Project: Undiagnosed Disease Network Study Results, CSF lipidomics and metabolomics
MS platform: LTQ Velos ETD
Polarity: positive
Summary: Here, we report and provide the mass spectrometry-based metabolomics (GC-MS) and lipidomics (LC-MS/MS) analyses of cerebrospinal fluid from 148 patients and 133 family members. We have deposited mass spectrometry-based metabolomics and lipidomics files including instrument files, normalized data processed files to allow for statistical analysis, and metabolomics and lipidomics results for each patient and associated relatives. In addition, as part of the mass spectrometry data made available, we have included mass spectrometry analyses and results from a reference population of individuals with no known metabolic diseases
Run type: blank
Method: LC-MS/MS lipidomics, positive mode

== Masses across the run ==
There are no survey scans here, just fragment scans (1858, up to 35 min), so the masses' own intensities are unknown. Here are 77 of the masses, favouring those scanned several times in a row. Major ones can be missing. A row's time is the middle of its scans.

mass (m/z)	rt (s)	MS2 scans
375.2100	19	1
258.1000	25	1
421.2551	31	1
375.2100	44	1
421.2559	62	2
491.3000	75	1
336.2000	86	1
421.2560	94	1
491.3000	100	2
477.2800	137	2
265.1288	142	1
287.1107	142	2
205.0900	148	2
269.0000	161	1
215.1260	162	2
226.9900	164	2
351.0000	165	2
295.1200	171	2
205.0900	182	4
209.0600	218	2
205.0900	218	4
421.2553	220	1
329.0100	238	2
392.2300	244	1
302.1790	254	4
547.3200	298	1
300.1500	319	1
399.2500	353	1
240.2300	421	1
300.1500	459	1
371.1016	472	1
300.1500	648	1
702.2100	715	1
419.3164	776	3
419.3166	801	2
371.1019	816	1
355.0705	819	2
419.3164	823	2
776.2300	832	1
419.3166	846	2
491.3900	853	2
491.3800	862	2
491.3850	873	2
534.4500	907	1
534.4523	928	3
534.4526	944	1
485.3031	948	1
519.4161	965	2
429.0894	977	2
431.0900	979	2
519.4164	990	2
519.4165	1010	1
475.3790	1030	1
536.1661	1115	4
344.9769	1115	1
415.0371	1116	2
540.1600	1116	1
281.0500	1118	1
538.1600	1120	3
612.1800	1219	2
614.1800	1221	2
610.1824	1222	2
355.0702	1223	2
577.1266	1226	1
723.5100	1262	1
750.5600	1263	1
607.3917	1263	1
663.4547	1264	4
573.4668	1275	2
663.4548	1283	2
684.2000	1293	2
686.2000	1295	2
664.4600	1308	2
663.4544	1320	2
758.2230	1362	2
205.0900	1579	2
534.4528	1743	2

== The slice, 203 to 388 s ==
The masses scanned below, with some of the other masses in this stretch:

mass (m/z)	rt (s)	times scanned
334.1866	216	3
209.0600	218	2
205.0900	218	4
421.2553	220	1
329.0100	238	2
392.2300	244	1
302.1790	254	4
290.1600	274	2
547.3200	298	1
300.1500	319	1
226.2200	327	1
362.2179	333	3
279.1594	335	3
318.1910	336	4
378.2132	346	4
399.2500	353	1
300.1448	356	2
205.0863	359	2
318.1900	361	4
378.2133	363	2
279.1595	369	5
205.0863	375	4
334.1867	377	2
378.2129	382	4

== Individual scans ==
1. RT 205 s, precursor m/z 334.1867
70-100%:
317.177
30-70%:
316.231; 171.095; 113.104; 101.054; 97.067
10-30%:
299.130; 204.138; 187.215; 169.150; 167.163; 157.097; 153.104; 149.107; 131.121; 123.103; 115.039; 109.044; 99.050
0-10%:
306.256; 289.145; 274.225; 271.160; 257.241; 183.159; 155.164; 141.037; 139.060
Ion formula C15H28NO7+; adduct and structure open. This scan alone may not settle the call. Some main peaks are unassigned, so the spectrum may be mixed.

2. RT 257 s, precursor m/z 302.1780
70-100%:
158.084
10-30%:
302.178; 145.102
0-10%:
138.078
Ion C16H21FN5+, likely [M+H]+ of C16H20FN5; structure open. Confidence 0.71.
Annotated peaks:
138.078 C5H8N5+ loss of C11H13F
145.102 C11H13+ loss of C5H8FN5
158.084 C5H9FN5+ loss of C11H12
302.178 precursor
Candidates for C16H20FN5 [M+H]+, with the chance of each:
Indaziflam, Cc1ccc2c(c1)C(Nc1nc(N)nc(C(C)F)n1)C(C)C2, p=31%
not listed, p=69%

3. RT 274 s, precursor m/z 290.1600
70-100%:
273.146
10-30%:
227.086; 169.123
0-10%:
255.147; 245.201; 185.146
Ion formula C13H24NO6+; adduct and structure open. This scan alone may not settle the call. Some main peaks are unassigned, so the spectrum may be mixed.

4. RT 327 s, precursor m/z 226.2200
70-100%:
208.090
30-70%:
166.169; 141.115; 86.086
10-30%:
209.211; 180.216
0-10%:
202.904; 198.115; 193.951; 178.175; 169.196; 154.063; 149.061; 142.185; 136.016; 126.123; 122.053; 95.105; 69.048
Mass differences fit CH2O2 to 180.216. No confident formula. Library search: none.

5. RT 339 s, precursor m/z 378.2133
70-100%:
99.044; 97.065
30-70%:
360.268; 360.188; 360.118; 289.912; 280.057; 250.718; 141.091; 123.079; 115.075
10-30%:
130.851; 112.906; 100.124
Formula candidates: C17H32NO8+ 0.22. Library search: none.

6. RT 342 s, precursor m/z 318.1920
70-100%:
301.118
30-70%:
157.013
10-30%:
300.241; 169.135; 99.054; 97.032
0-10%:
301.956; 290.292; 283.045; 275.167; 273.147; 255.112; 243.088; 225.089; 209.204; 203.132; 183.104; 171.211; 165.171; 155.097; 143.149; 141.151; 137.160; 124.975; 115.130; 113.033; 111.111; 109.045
Ion formula C15H28NO6+; adduct and structure open. This scan alone may not settle the call. Some main peaks are unassigned, so the spectrum may be mixed.

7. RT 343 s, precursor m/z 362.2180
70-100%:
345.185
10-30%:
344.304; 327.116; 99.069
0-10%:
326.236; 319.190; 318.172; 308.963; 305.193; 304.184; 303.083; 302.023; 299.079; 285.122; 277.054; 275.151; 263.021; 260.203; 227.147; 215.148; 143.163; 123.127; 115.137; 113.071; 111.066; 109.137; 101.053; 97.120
Fragments with one fitting formula: 113.071 C5H9N2O+, 111.066 C4H7N4+. No confident formula. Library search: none.

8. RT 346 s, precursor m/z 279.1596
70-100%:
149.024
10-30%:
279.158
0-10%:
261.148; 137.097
Ion C16H23O4+, likely [M+H]+ of C16H22O4; structure open. Confidence 0.77. Likely class: Benzene and substituted derivatives.
Annotated peaks:
149.024 C8H5O3+ loss of C8H18O
279.158 precursor

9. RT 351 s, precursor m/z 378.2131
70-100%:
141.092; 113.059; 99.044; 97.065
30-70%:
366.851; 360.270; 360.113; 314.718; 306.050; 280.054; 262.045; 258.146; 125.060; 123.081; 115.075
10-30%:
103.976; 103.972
Tentative composition C17H32NO8+. The call may need more than this one scan. Confidence 0.51.
Annotated peaks:
97.065 C6H9O+
99.044 C5H7O2+
113.059 C6H9O2+
115.075 C6H11O2+
123.081 C8H11O+
125.060 C7H9O2+
141.092 C8H13O2+

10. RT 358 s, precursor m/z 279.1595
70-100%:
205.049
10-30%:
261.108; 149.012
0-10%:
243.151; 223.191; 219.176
Tentative composition C16H23O4+. This scan alone may not settle the call. Some main peaks are unassigned, so the spectrum may be mixed.

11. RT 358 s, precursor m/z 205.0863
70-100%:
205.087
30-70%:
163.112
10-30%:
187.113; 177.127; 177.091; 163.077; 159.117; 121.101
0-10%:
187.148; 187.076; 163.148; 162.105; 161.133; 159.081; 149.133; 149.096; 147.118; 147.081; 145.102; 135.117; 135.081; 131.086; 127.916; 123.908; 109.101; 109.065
Tentative composition C12H13O3+. This scan alone may not settle the call.

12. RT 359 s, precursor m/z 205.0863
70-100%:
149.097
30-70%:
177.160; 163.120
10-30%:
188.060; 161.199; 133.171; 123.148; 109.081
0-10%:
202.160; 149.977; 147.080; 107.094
Tentative composition C12H13O3+. This scan alone may not settle the call.

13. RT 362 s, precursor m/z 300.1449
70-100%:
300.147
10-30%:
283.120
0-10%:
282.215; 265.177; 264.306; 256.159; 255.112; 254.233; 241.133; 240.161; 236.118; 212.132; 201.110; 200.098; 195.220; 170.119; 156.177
Mass differences fit NH3 to 283.120. Formula candidates: C14H22NO6+ 0.61. The first would be C14H18O6 as [M+NH4]+. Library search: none.

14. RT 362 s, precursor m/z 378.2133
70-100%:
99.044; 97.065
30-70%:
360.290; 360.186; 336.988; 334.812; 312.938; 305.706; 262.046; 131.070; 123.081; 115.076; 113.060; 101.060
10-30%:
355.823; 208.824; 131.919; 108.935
Tentative composition C17H32NO8+. The call may need more than this one scan. Confidence 0.60.
Annotated peaks:
97.065 C6H9O+
99.044 C5H7O2+
101.060 C5H9O2+
113.060 C6H9O2+
115.076 C6H11O2+
123.081 C8H11O+
131.070 C6H11O3+

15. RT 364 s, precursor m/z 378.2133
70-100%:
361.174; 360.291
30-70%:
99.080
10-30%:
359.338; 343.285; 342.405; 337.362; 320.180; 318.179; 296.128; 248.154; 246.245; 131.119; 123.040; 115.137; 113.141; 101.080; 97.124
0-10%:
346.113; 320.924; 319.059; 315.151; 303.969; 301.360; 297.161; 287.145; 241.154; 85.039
Fragments with one fitting formula: 131.119 C6H15N2O+, 85.039 C3H5N2O+. No confident formula. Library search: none.

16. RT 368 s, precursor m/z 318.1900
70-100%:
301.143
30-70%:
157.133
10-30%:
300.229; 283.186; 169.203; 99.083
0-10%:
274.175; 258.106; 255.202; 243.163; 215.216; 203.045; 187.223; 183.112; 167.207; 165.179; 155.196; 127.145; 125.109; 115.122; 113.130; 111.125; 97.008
Ion formula C15H28NO6+; adduct and structure open. This scan alone may not settle the call. Some main peaks are unassigned, so the spectrum may be mixed.

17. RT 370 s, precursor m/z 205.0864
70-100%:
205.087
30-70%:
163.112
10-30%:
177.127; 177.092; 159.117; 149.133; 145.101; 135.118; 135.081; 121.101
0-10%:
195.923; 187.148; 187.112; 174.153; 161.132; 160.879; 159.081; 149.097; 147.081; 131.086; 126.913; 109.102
Tentative composition C12H13O3+. This scan alone may not settle the call.

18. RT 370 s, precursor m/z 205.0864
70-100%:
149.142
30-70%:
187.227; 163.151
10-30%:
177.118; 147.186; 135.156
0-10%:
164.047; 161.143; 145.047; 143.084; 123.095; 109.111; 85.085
Tentative composition C12H13O3+. This scan alone may not settle the call. Some main peaks are unassigned, so the spectrum may be mixed.

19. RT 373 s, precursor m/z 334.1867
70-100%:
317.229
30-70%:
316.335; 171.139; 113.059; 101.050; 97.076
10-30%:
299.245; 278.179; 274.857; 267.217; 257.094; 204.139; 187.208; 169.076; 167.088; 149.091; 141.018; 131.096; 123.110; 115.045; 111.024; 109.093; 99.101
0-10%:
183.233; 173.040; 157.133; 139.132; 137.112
Fragments with one fitting formula: 149.091 C5H13N2O3+, 97.076 C5H9N2+. No confident formula. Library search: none.

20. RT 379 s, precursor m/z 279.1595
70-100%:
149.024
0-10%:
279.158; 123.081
Tentatively Dibutyl phthalate, CCCCOC(=O)c1ccccc1C(=O)OCCCC or a related isomer (C16H22O4, [M+H]+). Confidence 0.51. Likely class: Benzene and substituted derivatives.
Annotated peaks:
149.024 C8H5O3+ loss of C8H18O
279.158 precursor

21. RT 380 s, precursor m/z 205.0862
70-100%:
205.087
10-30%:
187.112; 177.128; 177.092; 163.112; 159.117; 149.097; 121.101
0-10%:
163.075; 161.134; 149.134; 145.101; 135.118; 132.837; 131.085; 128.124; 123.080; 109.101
Tentative composition C12H13O3+. This scan alone may not settle the call.

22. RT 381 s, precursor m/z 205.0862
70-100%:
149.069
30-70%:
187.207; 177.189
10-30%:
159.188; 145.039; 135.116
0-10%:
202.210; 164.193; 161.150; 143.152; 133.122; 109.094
Tentative composition C12H13O3+. This scan alone may not settle the call. Some main peaks are unassigned, so the spectrum may be mixed.

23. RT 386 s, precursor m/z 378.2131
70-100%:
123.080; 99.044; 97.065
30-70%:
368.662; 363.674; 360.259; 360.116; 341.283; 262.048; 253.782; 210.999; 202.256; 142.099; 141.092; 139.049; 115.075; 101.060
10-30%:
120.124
Tentative composition C17H32NO8+. The call may need more than this one scan. Confidence 0.53.
Annotated peaks:
97.065 C6H9O+
99.044 C5H7O2+
101.060 C5H9O2+
115.075 C6H11O2+
123.080 C8H11O+
141.092 C8H13O2+

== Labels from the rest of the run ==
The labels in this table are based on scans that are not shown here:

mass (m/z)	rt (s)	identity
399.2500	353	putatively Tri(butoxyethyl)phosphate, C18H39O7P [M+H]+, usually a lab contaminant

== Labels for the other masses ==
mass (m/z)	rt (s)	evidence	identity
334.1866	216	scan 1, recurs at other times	probably C15H28NO7+ (the spectrum may be mixed) (perhaps background, or a peak's tail)
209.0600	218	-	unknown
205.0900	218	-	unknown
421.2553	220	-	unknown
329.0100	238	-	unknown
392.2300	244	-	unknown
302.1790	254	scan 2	probably C16H20FN5 [M+H]+
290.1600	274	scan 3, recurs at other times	probably C13H24NO6+ (the spectrum may be mixed) (perhaps background, or a peak's tail)
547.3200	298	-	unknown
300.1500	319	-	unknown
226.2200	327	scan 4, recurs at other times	unknown (perhaps background, or a peak's tail)
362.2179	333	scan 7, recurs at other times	unknown (perhaps background, or a peak's tail)
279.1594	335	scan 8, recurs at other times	probably C16H22O4 [M+H]+ (perhaps background, or a peak's tail)
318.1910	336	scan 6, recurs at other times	probably C15H28NO6+ (the spectrum may be mixed) (perhaps background, or a peak's tail)
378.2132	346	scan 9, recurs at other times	tentatively C17H32NO8+ (perhaps background, or a peak's tail)
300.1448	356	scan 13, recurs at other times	unknown (perhaps background, or a peak's tail)
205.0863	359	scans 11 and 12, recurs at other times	tentatively C12H13O3+ (perhaps background, or a peak's tail)
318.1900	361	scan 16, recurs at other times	probably C15H28NO6+ (the spectrum may be mixed) (perhaps background, or a peak's tail)
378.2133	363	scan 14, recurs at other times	tentatively C17H32NO8+ (perhaps background, or a peak's tail)
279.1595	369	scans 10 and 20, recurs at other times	tentatively Dibutyl phthalate or an isomer, C16H22O4 [M+H]+, usually a lab contaminant (perhaps background, or a peak's tail)
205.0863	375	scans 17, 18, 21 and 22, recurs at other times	tentatively C12H13O3+ (perhaps background, or a peak's tail)
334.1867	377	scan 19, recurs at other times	unknown (perhaps background, or a peak's tail)
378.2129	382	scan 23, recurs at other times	tentatively C17H32NO8+ (perhaps background, or a peak's tail)